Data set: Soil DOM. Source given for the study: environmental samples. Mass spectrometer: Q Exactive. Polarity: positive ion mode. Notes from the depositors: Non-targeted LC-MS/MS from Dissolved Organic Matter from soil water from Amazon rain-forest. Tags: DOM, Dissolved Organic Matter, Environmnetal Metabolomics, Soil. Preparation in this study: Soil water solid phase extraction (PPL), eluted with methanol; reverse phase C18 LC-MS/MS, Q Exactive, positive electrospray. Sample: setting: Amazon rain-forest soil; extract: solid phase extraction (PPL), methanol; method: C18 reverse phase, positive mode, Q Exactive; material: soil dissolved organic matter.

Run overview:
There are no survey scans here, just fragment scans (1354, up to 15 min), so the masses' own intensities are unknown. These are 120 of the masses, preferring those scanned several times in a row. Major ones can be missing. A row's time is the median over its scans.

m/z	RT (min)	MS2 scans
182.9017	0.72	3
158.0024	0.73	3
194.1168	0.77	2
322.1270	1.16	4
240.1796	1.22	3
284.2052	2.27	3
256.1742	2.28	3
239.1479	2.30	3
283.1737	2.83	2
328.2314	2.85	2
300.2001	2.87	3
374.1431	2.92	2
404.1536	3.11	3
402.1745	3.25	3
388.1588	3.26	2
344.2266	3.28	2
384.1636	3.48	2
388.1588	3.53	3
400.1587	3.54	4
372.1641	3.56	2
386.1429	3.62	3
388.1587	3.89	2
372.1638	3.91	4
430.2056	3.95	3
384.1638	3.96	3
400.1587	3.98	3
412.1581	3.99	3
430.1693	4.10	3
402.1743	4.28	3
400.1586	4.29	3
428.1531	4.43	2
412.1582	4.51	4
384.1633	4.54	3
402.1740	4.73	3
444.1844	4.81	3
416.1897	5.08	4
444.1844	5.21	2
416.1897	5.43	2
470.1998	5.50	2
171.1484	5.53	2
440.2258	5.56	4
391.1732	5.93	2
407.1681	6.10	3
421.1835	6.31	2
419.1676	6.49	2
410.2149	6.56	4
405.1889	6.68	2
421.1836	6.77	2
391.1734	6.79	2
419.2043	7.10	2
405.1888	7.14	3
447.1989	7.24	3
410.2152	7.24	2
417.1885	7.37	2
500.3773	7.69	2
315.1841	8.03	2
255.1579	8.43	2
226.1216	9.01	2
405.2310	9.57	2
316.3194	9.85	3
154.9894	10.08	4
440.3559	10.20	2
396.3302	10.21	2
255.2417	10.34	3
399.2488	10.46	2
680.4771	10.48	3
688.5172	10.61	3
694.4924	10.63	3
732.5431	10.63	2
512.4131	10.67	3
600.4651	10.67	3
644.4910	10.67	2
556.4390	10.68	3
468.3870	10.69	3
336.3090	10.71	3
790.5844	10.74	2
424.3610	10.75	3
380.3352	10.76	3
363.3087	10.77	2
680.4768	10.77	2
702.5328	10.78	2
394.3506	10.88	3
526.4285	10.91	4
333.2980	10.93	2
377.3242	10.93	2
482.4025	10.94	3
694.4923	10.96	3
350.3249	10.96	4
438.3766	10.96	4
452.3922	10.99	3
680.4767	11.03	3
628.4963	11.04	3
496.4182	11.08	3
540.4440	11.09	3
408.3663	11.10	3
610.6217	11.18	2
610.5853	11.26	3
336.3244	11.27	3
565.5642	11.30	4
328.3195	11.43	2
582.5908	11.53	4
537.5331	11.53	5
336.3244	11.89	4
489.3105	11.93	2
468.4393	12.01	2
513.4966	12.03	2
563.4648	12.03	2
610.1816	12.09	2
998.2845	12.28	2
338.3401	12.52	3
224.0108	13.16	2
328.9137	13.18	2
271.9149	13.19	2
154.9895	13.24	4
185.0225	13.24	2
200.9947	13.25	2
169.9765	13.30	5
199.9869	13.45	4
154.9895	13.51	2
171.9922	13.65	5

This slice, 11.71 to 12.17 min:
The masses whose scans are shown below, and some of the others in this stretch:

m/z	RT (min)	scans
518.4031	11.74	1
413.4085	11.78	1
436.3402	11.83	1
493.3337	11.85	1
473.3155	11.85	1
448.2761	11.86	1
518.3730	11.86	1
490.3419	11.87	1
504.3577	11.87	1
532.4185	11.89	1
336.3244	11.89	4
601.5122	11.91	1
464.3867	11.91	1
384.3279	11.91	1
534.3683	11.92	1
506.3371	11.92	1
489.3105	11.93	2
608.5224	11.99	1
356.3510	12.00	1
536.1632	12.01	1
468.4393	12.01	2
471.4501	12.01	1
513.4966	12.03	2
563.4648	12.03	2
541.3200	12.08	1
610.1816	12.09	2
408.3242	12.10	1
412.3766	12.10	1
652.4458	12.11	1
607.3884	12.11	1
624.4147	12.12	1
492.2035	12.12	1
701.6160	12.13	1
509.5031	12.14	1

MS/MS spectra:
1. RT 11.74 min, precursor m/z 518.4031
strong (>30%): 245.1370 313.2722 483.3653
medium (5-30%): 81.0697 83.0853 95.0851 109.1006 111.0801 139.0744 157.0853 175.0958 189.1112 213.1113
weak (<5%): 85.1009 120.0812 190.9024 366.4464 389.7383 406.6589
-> Ion formula C28H56NO7+; adduct and structure open.
Assigned peaks:
  483.3653: C28H51O6+ (H2O + NH3 lost)
  313.2722: C19H37O3+
  245.1370: C12H21O5+
  213.1113: C11H17O4+
  189.1112: C9H17O4+
  175.0958: C8H15O4+
  157.0853: C8H13O3+
  139.0744: C8H11O2+
  111.0801: C7H11O+
  109.1006: C8H13+
  95.0851: C7H11+
  85.1009: C6H13+
  83.0853: C6H11+
  81.0697: C6H9+

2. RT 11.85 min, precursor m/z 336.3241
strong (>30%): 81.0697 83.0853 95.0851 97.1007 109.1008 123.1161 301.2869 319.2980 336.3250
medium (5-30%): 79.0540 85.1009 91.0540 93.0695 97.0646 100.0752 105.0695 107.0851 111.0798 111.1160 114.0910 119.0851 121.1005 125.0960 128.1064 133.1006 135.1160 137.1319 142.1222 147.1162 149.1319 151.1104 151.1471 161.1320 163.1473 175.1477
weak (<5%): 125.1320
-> Ion formula C22H42NO+; adduct and structure open.
Assigned peaks:
  336.3250: precursor
  319.2980: C22H39O+ (NH3 lost)
  301.2869: C22H37+ (H2O + NH3 lost)
  175.1477: C13H19+
  163.1473: C12H19+
  161.1320: C12H17+
  151.1471: C11H19+
  151.1104: C10H15O+
  149.1319: C11H17+
  147.1162: C11H15+
  142.1222: C8H16NO+
  137.1319: C10H17+
  135.1160: C10H15+
  133.1006: C10H13+
  128.1064: C7H14NO+
  125.1320: C9H17+
  125.0960: C8H13O+
  123.1161: C9H15+
  121.1005: C9H13+
  119.0851: C9H11+
  114.0910: C6H12NO+
  111.1160: C8H15+
  111.0798: C7H11O+
  109.1008: C8H13+
  107.0851: C8H11+
  105.0695: C8H9+
  100.0752: C5H10NO+
  97.1007: C7H13+
  97.0646: C6H9O+
  95.0851: C7H11+
  93.0695: C7H9+
  91.0540: C7H7+
  85.1009: C6H13+
  83.0853: C6H11+
  81.0697: C6H9+
  79.0540: C6H7+

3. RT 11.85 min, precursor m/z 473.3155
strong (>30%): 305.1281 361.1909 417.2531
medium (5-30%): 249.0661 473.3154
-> Likely formula C29H45O3P ([M+H]+, ion C29H46O3P+).
Assigned peaks:
  473.3154: precursor
  417.2531: C25H38O3P+ (C4H8 lost)
  361.1909: C21H30O3P+
  305.1281: C17H22O3P+
  249.0661: C13H14O3P+
Ranked candidates for C29H45O3P [M+H]+:
  CC(C)(C)c1ccc(OP(C)(=O)Oc2ccc(C(C)(C)C)cc2C(C)(C)C)c(C(C)(C)C)c1 (0.25)
  bis(2,4-ditert-butylphenyl) methyl phosphite, COP(Oc1ccc(C(C)(C)C)cc1C(C)(C)C)Oc1ccc(C(C)(C)C)cc1C(C)(C)C (0.14)
  Cc1cc(C(C)(C)C)c(OP(O)Oc2ccc(C(C)(C)C)cc2C(C)(C)C)c(C(C)(C)C)c1 (0.11)
  not listed (0.50)

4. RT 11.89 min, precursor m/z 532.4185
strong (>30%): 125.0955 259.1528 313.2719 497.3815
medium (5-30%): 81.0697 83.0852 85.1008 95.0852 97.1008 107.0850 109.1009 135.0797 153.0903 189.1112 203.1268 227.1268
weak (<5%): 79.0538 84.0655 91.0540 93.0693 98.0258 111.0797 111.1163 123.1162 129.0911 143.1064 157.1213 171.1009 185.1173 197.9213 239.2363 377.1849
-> Likely formula C29H54O7 ([M+NH4]+, ion C29H58NO7+).
Assigned peaks:
  497.3815: C29H53O6+ (H2O + NH3 lost)
  313.2719: C19H37O3+
  259.1528: C13H23O5+
  227.1268: C12H19O4+
  203.1268: C10H19O4+
  189.1112: C9H17O4+
  171.1009: C9H15O3+
  153.0903: C9H13O2+
  135.0797: C9H11O+
  125.0955: C8H13O+
  123.1162: C9H15+
  109.1009: C8H13+
  107.0850: C8H11+
  97.1008: C7H13+
  95.0852: C7H11+
  85.1008: C6H13+
  83.0852: C6H11+
  81.0697: C6H9+
  79.0538: C6H7+
Ranked candidates for C29H54O7 [M+NH4]+:
  CCCCCCCCCCCCCCCC(=O)OCC(CO)OC(=O)CCCCCCCC(=O)OC (in silico) (0.05)
  CCCCCCCCCCCCCCCC(=O)OC(CO)COC(=O)CCCCCCCC(=O)OC (in silico) (0.05)
  not listed (0.90)

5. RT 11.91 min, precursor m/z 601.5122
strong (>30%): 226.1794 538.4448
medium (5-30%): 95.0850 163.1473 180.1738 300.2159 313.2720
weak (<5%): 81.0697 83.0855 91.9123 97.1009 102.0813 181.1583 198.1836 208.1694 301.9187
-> Ion formula C34H69N2O6+; adduct and structure open.
Assigned peaks:
  538.4448: C32H60NO5+
  313.2720: C19H37O3+
  300.2159: C16H30NO4+
  226.1794: C13H24NO2+
  180.1738: C12H22N+
  163.1473: C12H19+
  95.0850: C7H11+

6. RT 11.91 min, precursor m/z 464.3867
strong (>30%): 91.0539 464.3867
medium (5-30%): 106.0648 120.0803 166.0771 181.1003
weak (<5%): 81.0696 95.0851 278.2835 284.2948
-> Ion formula C32H50NO+; adduct and structure open.
Assigned peaks:
  464.3867: precursor
  181.1003: C14H13+
  120.0803: C8H10N+
  106.0648: C7H8N+
  91.0539: C7H7+

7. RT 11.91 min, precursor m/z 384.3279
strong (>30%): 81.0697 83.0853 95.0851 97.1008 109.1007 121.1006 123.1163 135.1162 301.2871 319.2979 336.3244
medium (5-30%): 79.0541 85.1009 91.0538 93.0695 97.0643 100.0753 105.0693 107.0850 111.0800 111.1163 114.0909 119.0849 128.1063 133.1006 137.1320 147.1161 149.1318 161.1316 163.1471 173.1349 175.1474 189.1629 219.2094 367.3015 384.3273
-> Likely formula C23H45NOS ([M+H]+, ion C23H46NOS+).
Assigned peaks:
  384.3273: precursor
  367.3015: C23H43OS+ (NH3 lost)
  336.3244: C22H42NO+ (CH4S lost)
  319.2979: C22H39O+
  301.2871: C22H37+
  219.2094: C16H27+
  189.1629: C14H21+
  175.1474: C13H19+
  173.1349: C10H21S+
  163.1471: C12H19+
  161.1316: C12H17+
  149.1318: C11H17+
  147.1161: C11H15+
  137.1320: C10H17+
  135.1162: C10H15+
  133.1006: C10H13+
  128.1063: C7H14NO+
  123.1163: C9H15+
  121.1006: C9H13+
  119.0849: C9H11+
  114.0909: C6H12NO+
  111.1163: C8H15+
  111.0800: C7H11O+
  109.1007: C8H13+
  107.0850: C8H11+
  105.0693: C8H9+
  100.0753: C5H10NO+
  97.1008: C7H13+
  97.0643: C6H9O+
  95.0851: C7H11+
  93.0695: C7H9+
  91.0538: C7H7+
  85.1009: C6H13+
  83.0853: C6H11+
  81.0697: C6H9+
  79.0541: C6H7+

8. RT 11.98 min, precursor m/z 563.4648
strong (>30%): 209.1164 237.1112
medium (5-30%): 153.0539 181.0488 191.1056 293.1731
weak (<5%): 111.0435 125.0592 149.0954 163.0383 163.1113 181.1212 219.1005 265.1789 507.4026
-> Ion formula C35H63O5+; adduct and structure open.
Assigned peaks:
  293.1731: C17H25O4+
  237.1112: C13H17O4+
  209.1164: C12H17O3+
  191.1056: C12H15O2+
  181.1212: C11H17O2+
  181.0488: C9H9O4+
  153.0539: C8H9O3+
  111.0435: C6H7O2+

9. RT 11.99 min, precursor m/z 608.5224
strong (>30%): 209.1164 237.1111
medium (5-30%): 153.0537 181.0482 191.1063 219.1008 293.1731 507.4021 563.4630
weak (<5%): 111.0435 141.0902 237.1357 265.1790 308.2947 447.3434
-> Ion formula probably C37H70NO5+.
Assigned peaks:
  563.4630: C35H63O5+ (C2H7N lost)
  507.4021: C31H55O5+
  293.1731: C17H25O4+
  237.1111: C13H17O4+
  219.1008: C13H15O3+
  209.1164: C12H17O3+
  191.1063: C12H15O2+
  181.0482: C9H9O4+
  153.0537: C8H9O3+
  111.0435: C6H7O2+

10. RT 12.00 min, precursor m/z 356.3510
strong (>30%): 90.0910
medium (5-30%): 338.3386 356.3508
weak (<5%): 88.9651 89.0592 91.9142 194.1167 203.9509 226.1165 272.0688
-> Ion formula C22H46NO2+; adduct and structure open.
Assigned peaks:
  356.3508: precursor
  90.0910: C4H12NO+
Ranked candidates for C22H45NO2 [M+H]+:
  N-ethyl-N-(2-hydroxyethyl)octadecanamide, CCCCCCCCCCCCCCCCCC(=O)N(CC)CCO (0.20)
  N-(4-hydroxybutyl)octadecanamide, CCCCCCCCCCCCCCCCCC(=O)NCCCCO (0.13)
  N-(1-hydroxybutan-2-yl)-16-methylheptadecanamide, CCC(CO)NC(=O)CCCCCCCCCCCCCCC(C)C (0.04)
  N-(3-hydroxybutyl)octadecanamide, CCCCCCCCCCCCCCCCCC(=O)NCCC(C)O (0.03)
  N-(3-hydroxybutyl)-16-methylheptadecanamide, CC(C)CCCCCCCCCCCCCCC(=O)NCCC(C)O (0.03)
  not listed (0.57)

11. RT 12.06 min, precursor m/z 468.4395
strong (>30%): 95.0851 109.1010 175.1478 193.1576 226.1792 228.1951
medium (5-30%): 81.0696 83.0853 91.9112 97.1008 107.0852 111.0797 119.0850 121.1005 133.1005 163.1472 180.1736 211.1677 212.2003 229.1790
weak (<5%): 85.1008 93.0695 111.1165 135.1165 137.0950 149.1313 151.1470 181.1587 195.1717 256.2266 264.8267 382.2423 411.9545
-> Ion formula probably C29H58NO3+.
Assigned peaks:
  256.2266: C15H30NO2+
  229.1790: C13H25O3+
  228.1951: C13H26NO2+
  226.1792: C13H24NO2+
  212.2003: C13H26NO+
  211.1677: C13H23O2+
  193.1576: C13H21O+
  180.1736: C12H22N+
  175.1478: C13H19+
  163.1472: C12H19+
  151.1470: C11H19+
  149.1313: C11H17+
  135.1165: C10H15+
  133.1005: C10H13+
  121.1005: C9H13+
  119.0850: C9H11+
  111.0797: C7H11O+
  109.1010: C8H13+
  107.0852: C8H11+
  97.1008: C7H13+
  95.0851: C7H11+
  93.0695: C7H9+
  83.0853: C6H11+
  81.0696: C6H9+

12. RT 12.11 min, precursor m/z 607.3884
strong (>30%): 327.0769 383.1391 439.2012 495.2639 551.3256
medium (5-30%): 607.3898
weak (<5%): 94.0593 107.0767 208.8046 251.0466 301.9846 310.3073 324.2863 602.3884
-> Likely formula C38H55O4P ([M+H]+, ion C38H56O4P+).
Assigned peaks:
  607.3898: precursor
  551.3256: C34H48O4P+ (C4H8 lost)
  495.2639: C30H40O4P+
  439.2012: C26H32O4P+
  383.1391: C22H24O4P+
  327.0769: C18H16O4P+
Ranked candidates for C38H55O4P [M+H]+:
  CC(C)(C)c1ccc(OP(=O)(Oc2ccc(C(C)(C)C)cc2C(C)(C)C)Oc2ccc(C(C)(C)C)cc2C(C)(C)C)cc1 (in silico) (0.15)
  (2-tert-butylphenyl) bis(2,4-ditert-butylphenyl) phosphate, CC(C)(C)c1ccc(OP(=O)(Oc2ccccc2C(C)(C)C)Oc2ccc(C(C)(C)C)cc2C(C)(C)C)c(C(C)(C)C)c1 (0.14)
  not listed (0.71)

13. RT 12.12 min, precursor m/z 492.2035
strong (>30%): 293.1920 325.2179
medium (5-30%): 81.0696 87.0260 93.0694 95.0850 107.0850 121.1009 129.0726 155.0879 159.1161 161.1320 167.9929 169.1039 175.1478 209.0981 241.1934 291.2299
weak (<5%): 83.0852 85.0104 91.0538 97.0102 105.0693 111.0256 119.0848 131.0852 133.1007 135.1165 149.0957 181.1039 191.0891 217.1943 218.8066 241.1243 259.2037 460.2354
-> Small ions: 161.1320 C12H17+, 159.1161 C12H15+, 121.1009 C9H13+, 107.0850 C8H11+, 95.0850 C7H11+, 93.0694 C7H9+, 81.0696 C6H9+. Formula candidates: C25H34NO7S+, score 0.41. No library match.

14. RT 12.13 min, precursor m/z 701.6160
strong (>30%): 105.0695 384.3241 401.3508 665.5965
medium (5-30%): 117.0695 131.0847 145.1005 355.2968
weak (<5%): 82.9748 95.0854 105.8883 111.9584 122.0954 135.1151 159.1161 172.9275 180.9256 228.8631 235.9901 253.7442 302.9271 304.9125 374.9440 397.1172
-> [M+H]+ of C44H80N2O4; a weak lead is CCCCCCC(O)CCCCCCCCCCC(=O)NCc1cccc(CNC(=O)CCCCCCCCCCC(O)CCCCCC)c1 or something close to it. Likely class: Fatty Acyls.
Assigned peaks:
  665.5965: C44H77N2O2+ (2 H2O lost)
  401.3508: C26H45N2O+
  384.3241: C26H42NO+
  355.2968: C25H39O+
  145.1005: C11H13+
  131.0847: C10H11+
  117.0695: C9H9+
  105.0695: C8H9+

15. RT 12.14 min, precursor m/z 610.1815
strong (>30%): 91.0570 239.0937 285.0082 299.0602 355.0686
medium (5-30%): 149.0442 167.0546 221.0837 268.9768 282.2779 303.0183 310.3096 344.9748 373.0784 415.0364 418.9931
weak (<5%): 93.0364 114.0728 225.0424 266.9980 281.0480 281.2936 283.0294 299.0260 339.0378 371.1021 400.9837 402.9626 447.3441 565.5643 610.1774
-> Likely siloxane background ion.

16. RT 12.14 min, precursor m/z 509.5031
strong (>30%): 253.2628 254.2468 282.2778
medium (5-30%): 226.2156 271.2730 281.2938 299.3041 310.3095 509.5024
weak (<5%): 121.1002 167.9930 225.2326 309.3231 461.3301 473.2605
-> Likely formula C32H64N2O2 ([M+H]+, ion C32H65N2O2+).
Assigned peaks:
  509.5024: precursor
  310.3095: C20H40NO+
  299.3041: C18H39N2O+
  282.2778: C18H36NO+
  281.2938: C18H37N2+
  271.2730: C16H35N2O+
  254.2468: C16H32NO+
  253.2628: C16H33N2+
  226.2156: C14H28NO+
Ranked candidates for C32H64N2O2 [M+H]+:
  N-[2-(tetradecanoylamino)ethyl]hexadecanamide, CCCCCCCCCCCCCCCC(=O)NCCNC(=O)CCCCCCCCCCCCC (0.50)
  not listed (0.50)

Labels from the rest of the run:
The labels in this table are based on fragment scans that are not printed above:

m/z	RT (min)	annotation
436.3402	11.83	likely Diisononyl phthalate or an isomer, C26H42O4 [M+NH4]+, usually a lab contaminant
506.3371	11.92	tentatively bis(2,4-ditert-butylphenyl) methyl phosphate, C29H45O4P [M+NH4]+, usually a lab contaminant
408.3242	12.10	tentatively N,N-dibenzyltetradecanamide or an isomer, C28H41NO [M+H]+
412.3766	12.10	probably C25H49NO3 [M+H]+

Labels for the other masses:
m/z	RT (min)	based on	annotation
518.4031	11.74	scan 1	C28H56NO7+
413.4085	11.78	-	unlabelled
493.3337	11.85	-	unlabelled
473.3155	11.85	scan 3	probably C29H45O3P [M+H]+
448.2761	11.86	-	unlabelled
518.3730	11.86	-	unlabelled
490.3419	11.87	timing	probably [M+NH4]+ of the molecule that gives 473.3155 (C29H45O3P)
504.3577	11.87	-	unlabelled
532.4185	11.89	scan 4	probably C29H54O7 [M+NH4]+
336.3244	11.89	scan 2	C22H42NO+
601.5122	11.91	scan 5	C34H69N2O6+
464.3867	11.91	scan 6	C32H50NO+
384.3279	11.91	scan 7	probably C23H45NOS [M+H]+
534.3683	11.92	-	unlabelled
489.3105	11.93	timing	probably [M+H]+ of the molecule that gives 506.3371 (tentatively bis(2,4-ditert-butylphenyl) methyl phosphate), usually a lab contaminant
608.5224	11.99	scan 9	tentatively C37H70NO5+
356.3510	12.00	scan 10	C22H46NO2+
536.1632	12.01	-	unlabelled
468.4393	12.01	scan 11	tentatively C29H58NO3+
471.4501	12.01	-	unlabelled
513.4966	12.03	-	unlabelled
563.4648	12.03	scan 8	C35H63O5+
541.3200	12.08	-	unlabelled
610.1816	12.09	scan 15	probably a siloxane background ion
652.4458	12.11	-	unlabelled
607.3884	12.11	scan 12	probably C38H55O4P [M+H]+
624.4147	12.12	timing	probably [M+NH4]+ of the molecule that gives 607.3884 (C38H55O4P)
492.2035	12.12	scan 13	unlabelled
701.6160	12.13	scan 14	tentatively CCCCCCC(O)CCCCCCCCCCC(=O)NCc1cccc(CNC(=O)CCCCCCCCCCC(O)CCCCCC)c1 or an isomer, C44H80N2O4 [M+H]+, usually a lab contaminant
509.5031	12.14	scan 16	probably C32H64N2O2 [M+H]+

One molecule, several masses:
- At 11.85 min, 2 masses probably come from one molecule, C29H45O3P: 473.3155 [M+H]+ and 490.3419 [M+NH4]+.
- At 11.92 min, 2 masses probably come from one molecule, tentatively bis(2,4-ditert-butylphenyl) methyl phosphate (C29H45O4P), usually a lab contaminant: 506.3371 [M+NH4]+ and 489.3105 [M+H]+.
- At 12.11 min, 2 masses probably come from one molecule, C38H55O4P: 607.3884 [M+H]+ and 624.4147 [M+NH4]+.